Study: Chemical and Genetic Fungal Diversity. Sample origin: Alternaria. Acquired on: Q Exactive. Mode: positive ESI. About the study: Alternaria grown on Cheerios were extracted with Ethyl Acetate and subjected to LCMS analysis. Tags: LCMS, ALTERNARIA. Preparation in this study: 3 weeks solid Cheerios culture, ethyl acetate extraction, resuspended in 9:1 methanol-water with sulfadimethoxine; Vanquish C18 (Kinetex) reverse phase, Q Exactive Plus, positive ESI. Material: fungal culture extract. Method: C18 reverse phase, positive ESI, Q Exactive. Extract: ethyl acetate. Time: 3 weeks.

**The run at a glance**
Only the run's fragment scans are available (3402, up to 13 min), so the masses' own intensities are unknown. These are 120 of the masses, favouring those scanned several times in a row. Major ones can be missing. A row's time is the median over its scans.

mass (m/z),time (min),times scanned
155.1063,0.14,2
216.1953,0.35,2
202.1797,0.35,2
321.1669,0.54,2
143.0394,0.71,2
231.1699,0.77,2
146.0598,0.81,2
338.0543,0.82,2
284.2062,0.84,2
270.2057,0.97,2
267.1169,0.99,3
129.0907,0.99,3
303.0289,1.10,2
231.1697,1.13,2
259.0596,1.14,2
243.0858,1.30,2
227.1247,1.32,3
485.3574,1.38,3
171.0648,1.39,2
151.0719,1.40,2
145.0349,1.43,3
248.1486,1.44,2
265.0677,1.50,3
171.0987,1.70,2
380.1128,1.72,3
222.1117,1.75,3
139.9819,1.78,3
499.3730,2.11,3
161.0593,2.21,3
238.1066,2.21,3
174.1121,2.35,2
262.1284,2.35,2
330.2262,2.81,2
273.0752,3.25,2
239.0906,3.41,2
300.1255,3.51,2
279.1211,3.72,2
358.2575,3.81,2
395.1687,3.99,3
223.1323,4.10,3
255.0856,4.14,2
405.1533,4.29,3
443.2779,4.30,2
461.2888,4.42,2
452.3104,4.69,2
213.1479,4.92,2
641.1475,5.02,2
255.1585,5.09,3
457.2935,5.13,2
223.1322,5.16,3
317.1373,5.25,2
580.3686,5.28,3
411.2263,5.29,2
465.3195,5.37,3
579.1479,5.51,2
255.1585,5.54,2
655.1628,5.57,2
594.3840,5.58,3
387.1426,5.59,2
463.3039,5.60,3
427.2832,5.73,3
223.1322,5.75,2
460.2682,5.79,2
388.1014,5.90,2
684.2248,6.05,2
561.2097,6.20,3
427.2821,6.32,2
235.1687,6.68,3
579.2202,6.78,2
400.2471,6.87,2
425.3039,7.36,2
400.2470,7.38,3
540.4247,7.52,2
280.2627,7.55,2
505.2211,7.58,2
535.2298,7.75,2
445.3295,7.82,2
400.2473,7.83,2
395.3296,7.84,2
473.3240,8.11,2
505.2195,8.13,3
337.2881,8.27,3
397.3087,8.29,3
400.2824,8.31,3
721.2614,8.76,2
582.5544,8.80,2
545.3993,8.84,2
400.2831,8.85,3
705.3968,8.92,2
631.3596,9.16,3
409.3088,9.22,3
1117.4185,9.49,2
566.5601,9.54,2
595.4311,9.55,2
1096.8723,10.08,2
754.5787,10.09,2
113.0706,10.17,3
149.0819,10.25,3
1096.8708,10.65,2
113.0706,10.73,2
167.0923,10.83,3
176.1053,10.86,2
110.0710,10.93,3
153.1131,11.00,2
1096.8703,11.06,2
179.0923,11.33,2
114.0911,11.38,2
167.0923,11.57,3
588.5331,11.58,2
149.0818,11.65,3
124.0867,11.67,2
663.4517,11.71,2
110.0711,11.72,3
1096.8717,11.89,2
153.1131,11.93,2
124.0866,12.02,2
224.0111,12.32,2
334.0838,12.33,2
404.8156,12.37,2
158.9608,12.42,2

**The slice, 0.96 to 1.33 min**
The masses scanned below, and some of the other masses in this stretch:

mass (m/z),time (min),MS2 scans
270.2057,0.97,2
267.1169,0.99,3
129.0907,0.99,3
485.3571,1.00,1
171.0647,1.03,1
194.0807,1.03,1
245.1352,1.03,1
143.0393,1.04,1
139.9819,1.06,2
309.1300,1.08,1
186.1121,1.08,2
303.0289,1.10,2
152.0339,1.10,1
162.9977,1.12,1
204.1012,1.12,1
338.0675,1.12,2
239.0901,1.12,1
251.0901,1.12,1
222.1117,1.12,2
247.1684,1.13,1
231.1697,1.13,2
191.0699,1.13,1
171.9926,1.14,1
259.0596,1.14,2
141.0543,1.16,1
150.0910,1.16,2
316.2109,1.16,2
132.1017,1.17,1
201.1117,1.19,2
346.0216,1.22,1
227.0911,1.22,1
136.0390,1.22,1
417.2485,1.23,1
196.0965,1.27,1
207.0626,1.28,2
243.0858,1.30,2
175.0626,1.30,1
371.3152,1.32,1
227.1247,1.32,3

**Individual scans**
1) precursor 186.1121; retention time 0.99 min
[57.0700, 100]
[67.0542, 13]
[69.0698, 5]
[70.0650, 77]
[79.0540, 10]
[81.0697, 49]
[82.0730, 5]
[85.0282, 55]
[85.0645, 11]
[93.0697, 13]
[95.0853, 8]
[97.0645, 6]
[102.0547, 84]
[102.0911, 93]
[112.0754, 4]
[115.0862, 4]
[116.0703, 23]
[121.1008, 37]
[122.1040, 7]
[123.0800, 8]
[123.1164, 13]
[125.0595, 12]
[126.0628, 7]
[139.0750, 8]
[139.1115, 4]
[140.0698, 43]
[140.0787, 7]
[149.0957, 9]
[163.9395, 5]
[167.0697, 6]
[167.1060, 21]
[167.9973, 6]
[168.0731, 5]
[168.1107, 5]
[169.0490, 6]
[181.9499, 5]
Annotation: C9H16NO3+; most likely C9H15NO3 as [M+H]+. No structure assigned. Confidence 0.87.
Annotated peaks: 57.0700 = C4H9+ (C5H7NO3 lost); 67.0542 = C5H7+ (C4H9NO3 lost); 69.0698 = C5H9+ (C4H7NO3 lost); 70.0650 = C4H8N+ (C5H8O3 lost); 79.0540 = C6H7+ (C3H9NO3 lost); 81.0697 = C6H9+ (C3H7NO3 lost); 85.0282 = C4H5O2+ (C5H11NO lost); 85.0645 = C5H9O+ (C4H7NO2 lost); 93.0697 = C7H9+ (C2H7NO3 lost); 95.0853 = C7H11+ (C2H5NO3 lost); 97.0645 = C6H9O+ (C3H7NO2 lost); 102.0547 = C4H8NO2+ (C5H8O lost); 102.0911 = C5H12NO+ (C4H4O2 lost); 112.0754 = C6H10NO+ (C3H6O2 lost); 116.0703 = C5H10NO2+ (C4H6O lost); 123.0800 = C8H11O+ (CH5NO2 lost); 125.0595 = C7H9O2+ (C2H7NO lost); 139.0750 = C8H11O2+ (CH5NO lost); 140.0698 = C7H10NO2+ (C2H6O lost)

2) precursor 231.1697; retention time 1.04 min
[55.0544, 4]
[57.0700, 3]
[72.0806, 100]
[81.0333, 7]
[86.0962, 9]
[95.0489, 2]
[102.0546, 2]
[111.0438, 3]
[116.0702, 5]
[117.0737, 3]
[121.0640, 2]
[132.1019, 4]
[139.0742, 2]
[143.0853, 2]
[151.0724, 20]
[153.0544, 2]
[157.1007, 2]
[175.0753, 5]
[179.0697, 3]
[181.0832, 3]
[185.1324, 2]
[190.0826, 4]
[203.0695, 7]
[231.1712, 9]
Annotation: C11H23N2O3+; most likely C11H22N2O3 as [M+H]+. No structure assigned. Confidence 0.95. Likely class: Carboxylic acids and derivatives.
Structure candidates for C11H22N2O3 [M+H]+, most likely first: Valylleucine, CC(C)CC(NC(=O)C(N)C(C)C)C(=O)O, p=0.14; ValylIsoleucine, CCC(C)C(NC(=O)C(N)C(C)C)C(=O)O, p=0.06; something else, p=0.80
Annotated peaks: 55.0544 = C4H7+ (C7H16N2O3 lost); 72.0806 = C4H10N+ (C7H13NO3 lost); 81.0333 = C5H5O+; 86.0962 = C5H12N+ (C6H11NO3 lost); 116.0702 = C5H10NO2+ (C6H13NO lost); 132.1019 = C6H14NO2+ (C5H9NO lost); 231.1712 = C11H23N2O3+ (precursor)

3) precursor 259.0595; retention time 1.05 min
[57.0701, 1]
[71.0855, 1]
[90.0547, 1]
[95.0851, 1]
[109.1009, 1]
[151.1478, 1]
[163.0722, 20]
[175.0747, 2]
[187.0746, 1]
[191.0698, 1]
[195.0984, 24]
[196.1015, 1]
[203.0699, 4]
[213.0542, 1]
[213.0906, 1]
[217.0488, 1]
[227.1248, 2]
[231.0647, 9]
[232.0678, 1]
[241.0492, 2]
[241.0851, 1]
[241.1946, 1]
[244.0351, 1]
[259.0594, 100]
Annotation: Ion formula C14H11O5+; adduct and structure open. A better scan would help confirm this.

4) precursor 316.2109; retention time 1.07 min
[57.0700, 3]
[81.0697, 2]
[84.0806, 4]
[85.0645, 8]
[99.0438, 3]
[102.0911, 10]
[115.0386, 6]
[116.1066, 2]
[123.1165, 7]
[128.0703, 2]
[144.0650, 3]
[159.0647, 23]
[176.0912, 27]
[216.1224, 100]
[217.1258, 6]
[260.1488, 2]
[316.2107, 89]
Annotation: Tentatively COC(=O)CCC(=O)OCCN1C(C)(C)CC(O)CC1(C)C (C16H29NO5, [M+H]+). Confidence 0.66.
Structure candidates for C16H29NO5 [M+H]+, most likely first: COC(=O)CCC(=O)OCCN1C(C)(C)CC(O)CC1(C)C, p=0.66; C=C(CC(=O)OC)OOCCN1C(C)(C)CC(O)CC1(C)C, p=0.06; COC(=O)CCC(=O)OCCN1C(C)(C)CCC(O)C1(C)C, p=0.03; something else, p=0.25
Annotated peaks: 84.0806 = C5H10N+; 85.0645 = C5H9O+; 102.0911 = C5H12NO+; 115.0386 = C5H7O3+; 123.1165 = C9H15+ (C7H15NO5 lost); 159.0647 = C7H11O4+ (C9H19NO lost); 176.0912 = C7H14NO4+ (C9H16O lost); 216.1224 = C10H18NO4+ (C6H12O lost); 316.2107 = C16H30NO5+ (precursor)

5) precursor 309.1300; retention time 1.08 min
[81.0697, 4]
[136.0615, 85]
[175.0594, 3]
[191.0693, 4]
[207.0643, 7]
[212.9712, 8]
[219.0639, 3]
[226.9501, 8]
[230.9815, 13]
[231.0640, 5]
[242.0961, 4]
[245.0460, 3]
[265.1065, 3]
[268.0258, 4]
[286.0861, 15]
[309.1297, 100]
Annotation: Best ion formula, uncertain: C14H22NaO6+. A better scan would help confirm this. Much of the strong signal is not assigned to this ion.

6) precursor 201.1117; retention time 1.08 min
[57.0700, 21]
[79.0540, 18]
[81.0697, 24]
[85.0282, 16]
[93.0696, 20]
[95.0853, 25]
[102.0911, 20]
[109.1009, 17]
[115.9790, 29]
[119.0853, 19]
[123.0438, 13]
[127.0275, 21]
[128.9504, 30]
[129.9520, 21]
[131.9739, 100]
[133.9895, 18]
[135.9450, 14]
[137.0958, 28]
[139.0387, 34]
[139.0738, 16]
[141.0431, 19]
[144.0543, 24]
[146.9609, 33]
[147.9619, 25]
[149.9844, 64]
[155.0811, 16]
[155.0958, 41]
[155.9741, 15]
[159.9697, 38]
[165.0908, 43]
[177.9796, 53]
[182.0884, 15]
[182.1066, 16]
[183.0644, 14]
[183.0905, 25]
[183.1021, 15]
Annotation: C10H17O4+; most likely C10H16O4 as [M+H]+. No structure assigned. Much of the strong signal is not assigned to this ion.

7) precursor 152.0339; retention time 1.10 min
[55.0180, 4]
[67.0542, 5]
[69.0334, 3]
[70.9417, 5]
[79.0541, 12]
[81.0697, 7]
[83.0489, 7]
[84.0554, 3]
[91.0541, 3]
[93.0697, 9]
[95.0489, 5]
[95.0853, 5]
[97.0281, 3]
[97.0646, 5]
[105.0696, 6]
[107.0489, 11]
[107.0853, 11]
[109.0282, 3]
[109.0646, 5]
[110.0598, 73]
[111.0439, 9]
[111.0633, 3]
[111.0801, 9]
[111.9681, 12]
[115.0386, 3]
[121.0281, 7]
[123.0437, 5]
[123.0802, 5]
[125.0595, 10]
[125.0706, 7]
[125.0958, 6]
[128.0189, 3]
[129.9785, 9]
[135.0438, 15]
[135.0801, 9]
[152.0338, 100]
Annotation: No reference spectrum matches. Formula: undetermined. Small ions: 55.0180 C3H3O+.

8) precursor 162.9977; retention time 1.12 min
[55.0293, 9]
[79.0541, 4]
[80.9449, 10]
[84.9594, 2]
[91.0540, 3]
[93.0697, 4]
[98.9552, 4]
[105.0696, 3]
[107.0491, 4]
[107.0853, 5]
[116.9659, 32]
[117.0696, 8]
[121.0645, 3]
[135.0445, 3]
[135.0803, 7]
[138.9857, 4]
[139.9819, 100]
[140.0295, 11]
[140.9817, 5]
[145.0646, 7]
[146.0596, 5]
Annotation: Reads as inorganic or metal-containing ion. A better scan would help confirm this. Confidence 0.78.

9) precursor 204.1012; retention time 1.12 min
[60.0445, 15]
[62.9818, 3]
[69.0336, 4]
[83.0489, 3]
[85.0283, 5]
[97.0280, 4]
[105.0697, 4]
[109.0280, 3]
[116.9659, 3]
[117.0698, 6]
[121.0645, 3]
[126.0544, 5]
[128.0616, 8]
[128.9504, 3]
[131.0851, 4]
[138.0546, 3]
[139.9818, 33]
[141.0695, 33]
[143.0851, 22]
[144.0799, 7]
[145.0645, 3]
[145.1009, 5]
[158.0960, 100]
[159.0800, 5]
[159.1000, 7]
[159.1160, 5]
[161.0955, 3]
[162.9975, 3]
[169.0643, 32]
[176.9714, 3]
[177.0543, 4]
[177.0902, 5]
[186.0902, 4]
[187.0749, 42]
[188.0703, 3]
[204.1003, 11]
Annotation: Ion formula C12H14NO2+; adduct and structure open. Confidence 1.00.
Annotated peaks: 60.0445 = C2H6NO+ (C10H8O lost); 85.0283 = C4H5O2+ (C8H9N lost); 105.0697 = C8H9+ (C4H5NO2 lost); 117.0698 = C9H9+ (C3H5NO2 lost); 126.0544 = C6H8NO2+ (C6H6 lost); 131.0851 = C10H11+ (C2H3NO2 lost); 141.0695 = C11H9+ (CH5NO2 lost); 143.0851 = C11H11+ (CH3NO2 lost); 144.0799 = C10H10N+ (C2H4O2 lost); 145.1009 = C11H13+ (CHNO2 lost); 158.0960 = C11H12N+ (CH2O2 lost); 159.0800 = C11H11O+ (CH3NO lost); 169.0643 = C12H9O+ (H2O + NH3 lost); 177.0902 = C11H13O2+ (HCN lost); 186.0902 = C12H12NO+ (H2O lost); 187.0749 = C12H11O2+ (NH3 lost); 204.1003 = C12H14NO2+ (precursor)

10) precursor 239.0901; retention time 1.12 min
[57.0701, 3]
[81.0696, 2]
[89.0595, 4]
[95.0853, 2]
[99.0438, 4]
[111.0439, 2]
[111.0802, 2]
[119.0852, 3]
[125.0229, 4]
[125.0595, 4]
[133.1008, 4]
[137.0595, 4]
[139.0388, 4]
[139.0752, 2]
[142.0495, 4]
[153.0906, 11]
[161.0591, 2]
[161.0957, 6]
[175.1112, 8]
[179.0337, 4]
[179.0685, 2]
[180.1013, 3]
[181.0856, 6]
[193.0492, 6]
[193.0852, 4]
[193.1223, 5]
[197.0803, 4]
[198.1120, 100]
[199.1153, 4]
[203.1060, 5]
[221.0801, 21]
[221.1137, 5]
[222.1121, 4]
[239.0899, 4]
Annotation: C12H15O5+; most likely C12H14O5 as [M+H]+. No structure assigned. Much of the strong signal is not assigned to this ion.

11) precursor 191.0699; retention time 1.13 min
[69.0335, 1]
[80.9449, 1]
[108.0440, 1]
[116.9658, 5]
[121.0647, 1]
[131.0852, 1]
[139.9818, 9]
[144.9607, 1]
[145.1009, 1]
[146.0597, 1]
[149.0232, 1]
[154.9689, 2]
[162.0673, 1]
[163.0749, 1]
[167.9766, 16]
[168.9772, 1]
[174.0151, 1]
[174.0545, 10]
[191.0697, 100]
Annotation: Best ion formula, uncertain: C11H11O3+. A better scan would help confirm this.

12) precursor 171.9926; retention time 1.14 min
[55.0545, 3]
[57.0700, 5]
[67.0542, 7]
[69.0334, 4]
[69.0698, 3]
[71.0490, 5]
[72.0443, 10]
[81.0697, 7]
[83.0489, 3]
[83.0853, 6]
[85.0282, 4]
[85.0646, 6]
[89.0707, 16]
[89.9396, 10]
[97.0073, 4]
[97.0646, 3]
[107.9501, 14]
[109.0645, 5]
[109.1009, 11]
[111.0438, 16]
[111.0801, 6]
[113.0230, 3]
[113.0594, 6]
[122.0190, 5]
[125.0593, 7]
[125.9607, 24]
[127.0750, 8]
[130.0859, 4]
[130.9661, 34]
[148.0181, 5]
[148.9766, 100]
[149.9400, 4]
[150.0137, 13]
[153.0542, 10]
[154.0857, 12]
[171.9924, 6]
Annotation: Reads as inorganic or metal-containing ion. Confidence 0.80.

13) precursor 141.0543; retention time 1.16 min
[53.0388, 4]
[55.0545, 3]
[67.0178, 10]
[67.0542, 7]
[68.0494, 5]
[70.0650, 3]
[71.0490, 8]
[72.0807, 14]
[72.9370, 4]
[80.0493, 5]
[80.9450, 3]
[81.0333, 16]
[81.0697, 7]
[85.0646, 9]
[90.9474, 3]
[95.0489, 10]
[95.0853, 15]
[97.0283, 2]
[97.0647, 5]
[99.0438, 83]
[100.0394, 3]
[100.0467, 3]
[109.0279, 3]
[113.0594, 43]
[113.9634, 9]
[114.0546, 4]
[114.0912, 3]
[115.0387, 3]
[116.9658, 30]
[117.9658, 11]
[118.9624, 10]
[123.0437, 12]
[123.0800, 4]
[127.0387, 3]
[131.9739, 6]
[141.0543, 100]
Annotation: C7H9O3+; most likely C7H8O3 as [M+H]+. No structure assigned. Confidence 0.80.
Structure candidates for C7H8O3 [M+H]+, most likely first: 2-acetyl-3-hydroxycyclopent-2-en-1-one, CC(=O)C1=C(O)CCC1=O, p=0.11; 2-acetylcyclopentane-1,3-dione, CC(=O)C1C(=O)CCC1=O, p=0.10; 4-acetyl-5-methylfuran-3-one, CC(=O)C1=C(C)OCC1=O, p=0.06; something else, p=0.73
Annotated peaks: 53.0388 = C4H5+ (C3H4O3 lost); 67.0178 = C4H3O+ (C3H6O2 lost); 67.0542 = C5H7+ (C2H2O3 lost); 71.0490 = C4H7O+ (C3H2O2 lost); 81.0333 = C5H5O+ (C2H4O2 lost); 85.0646 = C5H9O+ (C2O2 lost); 95.0489 = C6H7O+ (CH2O2 lost); 97.0647 = C6H9O+ (CO2 lost); 99.0438 = C5H7O2+ (C2H2O lost); 113.0594 = C6H9O2+ (CO lost); 123.0437 = C7H7O2+ (H2O lost); 141.0543 = C7H9O3+ (precursor)

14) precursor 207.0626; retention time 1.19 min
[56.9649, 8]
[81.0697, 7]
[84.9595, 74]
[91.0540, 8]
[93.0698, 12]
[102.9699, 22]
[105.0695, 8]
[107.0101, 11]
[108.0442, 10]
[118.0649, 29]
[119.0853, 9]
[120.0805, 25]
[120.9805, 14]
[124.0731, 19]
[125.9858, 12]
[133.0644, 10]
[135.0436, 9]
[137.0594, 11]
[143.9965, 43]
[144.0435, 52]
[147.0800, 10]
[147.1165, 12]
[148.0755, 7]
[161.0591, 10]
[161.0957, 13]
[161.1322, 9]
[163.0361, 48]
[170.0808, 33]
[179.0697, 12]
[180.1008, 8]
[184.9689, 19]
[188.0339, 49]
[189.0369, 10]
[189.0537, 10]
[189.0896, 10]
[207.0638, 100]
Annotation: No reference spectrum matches. Formula: undetermined. Small ions: 105.0695 C8H9+, 93.0698 C7H9+, 91.0540 C7H7+, 81.0697 C6H9+.

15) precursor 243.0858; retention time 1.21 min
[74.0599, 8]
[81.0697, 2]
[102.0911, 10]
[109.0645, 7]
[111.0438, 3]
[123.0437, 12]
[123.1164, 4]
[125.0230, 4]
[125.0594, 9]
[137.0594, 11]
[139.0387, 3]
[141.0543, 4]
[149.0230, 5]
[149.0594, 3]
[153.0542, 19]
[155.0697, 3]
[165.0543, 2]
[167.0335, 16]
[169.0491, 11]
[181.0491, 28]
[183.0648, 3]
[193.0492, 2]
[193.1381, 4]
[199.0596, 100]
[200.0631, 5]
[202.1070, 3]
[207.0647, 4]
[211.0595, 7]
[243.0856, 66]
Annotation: C11H15O6+; most likely C11H14O6 as [M+H]+. No structure assigned. Confidence 0.95.
Annotated peaks: 109.0645 = C7H9O+ (C4H6O5 lost); 123.0437 = C7H7O2+ (C4H8O4 lost); 125.0230 = C6H5O3+ (C5H10O3 lost); 125.0594 = C7H9O2+ (C4H6O4 lost); 137.0594 = C8H9O2+ (C3H6O4 lost); 149.0230 = C8H5O3+; 153.0542 = C8H9O3+ (C3H6O3 lost); 167.0335 = C8H7O4+ (C3H8O2 lost); 169.0491 = C8H9O4+ (C3H6O2 lost); 181.0491 = C9H9O4+ (C2H6O2 lost); 199.0596 = C9H11O5+ (C2H4O lost); 211.0595 = C10H11O5+ (CH4O lost); 243.0856 = C11H15O6+ (precursor)

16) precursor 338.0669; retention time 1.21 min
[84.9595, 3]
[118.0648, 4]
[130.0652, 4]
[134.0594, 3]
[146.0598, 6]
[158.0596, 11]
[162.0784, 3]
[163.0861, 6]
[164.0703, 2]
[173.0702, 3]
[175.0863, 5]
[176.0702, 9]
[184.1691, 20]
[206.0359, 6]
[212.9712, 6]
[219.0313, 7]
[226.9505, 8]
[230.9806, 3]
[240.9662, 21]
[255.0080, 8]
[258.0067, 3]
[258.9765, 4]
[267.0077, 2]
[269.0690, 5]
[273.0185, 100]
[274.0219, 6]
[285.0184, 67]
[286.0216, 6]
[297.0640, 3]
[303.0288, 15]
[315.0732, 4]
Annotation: C12H18Cl2N3O4+; most likely C12H14Cl2N2O4 as [M+NH4]+. No structure assigned. Confidence 0.86. Likely class: Benzene and substituted derivatives.
Structure candidates for C12H14Cl2N2O4 [M+NH4]+, most likely first: NC(=O)c1ccc(C(O)C(CO)NC(=O)C(Cl)Cl)cc1, p=0.18; O=CNc1ccc(C(O)C(CO)NC(=O)C(Cl)Cl)cc1 (in silico), p=0.12; something else, p=0.70
Annotated peaks: 146.0598 = C9H8NO+; 158.0596 = C10H8NO+; 163.0861 = C9H11N2O+ (C3H7Cl2NO3 lost); 175.0863 = C10H11N2O+; 176.0702 = C10H10NO2+; 206.0359 = C11H9ClNO+; 212.9712 = C6H7Cl2O4+ (C6H11N3 lost); 219.0313 = C11H8ClN2O+; 255.0080 = C11H9Cl2N2O+; 269.0690 = C12H14ClN2O3+; 273.0185 = C11H11Cl2N2O2+; 285.0184 = C12H11Cl2N2O2+ (2 H2O + NH3 lost); 303.0288 = C12H13Cl2N2O3+ (H2O + NH3 lost)

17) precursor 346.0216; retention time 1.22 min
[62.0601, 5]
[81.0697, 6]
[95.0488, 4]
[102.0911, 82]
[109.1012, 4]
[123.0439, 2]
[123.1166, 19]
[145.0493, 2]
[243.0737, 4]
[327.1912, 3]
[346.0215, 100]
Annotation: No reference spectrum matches. Formula: undetermined. Small ions: 123.1166 C9H15+, 102.0911 C5H12NO+, 81.0697 C6H9+, 62.0601 C2H8NO+.

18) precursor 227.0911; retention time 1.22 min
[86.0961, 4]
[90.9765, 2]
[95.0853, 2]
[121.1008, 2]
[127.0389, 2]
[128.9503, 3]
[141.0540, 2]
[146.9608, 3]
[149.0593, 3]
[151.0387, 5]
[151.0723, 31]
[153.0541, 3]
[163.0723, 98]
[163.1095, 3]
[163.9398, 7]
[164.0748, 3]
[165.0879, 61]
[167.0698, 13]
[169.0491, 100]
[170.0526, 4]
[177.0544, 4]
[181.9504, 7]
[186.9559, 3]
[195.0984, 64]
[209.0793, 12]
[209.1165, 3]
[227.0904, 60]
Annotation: Ion formula C11H15O5+; adduct and structure open. A better scan would help confirm this. Much of the strong signal is not assigned to this ion.

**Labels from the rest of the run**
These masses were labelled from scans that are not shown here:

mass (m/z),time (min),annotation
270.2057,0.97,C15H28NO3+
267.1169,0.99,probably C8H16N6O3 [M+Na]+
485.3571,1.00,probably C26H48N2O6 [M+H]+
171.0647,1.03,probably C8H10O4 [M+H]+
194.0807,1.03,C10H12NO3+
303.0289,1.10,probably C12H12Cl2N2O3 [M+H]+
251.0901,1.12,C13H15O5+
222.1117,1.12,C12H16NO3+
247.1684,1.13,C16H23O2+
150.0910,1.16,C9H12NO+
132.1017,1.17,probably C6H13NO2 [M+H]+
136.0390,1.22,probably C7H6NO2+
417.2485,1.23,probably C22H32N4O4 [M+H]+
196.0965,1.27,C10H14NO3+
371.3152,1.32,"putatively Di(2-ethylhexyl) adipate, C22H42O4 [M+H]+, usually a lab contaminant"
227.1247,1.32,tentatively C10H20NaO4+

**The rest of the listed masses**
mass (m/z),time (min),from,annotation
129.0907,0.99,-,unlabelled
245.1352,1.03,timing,probably [M+H]+ of the molecule that gives 267.1169 (C8H16N6O3)
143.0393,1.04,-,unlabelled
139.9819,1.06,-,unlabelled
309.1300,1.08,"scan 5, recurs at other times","tentatively C14H22NaO6+ (the spectrum may be mixed) (perhaps background, or a peak's tail)"
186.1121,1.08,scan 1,probably C9H15NO3 [M+H]+
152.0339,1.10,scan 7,unlabelled
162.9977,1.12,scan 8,probably an inorganic or metal-containing ion
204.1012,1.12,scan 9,C12H14NO2+
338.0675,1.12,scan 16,probably C12H14Cl2N2O4 [M+NH4]+
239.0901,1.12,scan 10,probably C12H14O5 [M+H]+ (the spectrum may be mixed)
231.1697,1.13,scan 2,probably C11H22N2O3 [M+H]+
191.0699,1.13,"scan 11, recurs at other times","tentatively C11H11O3+ (perhaps background, or a peak's tail)"
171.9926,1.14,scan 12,probably an inorganic or metal-containing ion
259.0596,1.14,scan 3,probably C14H11O5+
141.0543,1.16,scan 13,probably C7H8O3 [M+H]+
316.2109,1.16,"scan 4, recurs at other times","tentatively COC(=O)CCC(=O)OCCN1C(C)(C)CC(O)CC1(C)C, C16H29NO5 [M+H]+, usually a lab contaminant (perhaps background, or a peak's tail)"
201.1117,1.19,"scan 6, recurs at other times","probably C10H16O4 [M+H]+ (the spectrum may be mixed) (perhaps background, or a peak's tail)"
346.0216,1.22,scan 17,unlabelled
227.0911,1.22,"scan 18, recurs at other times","probably C11H15O5+ (the spectrum may be mixed) (perhaps background, or a peak's tail)"
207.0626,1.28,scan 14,unlabelled
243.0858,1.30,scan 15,probably C11H14O6 [M+H]+
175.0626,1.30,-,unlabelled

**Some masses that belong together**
- At 0.99 min, 2 masses probably come from one molecule, C8H16N6O3: 267.1169 [M+Na]+ and 245.1352 [M+H]+.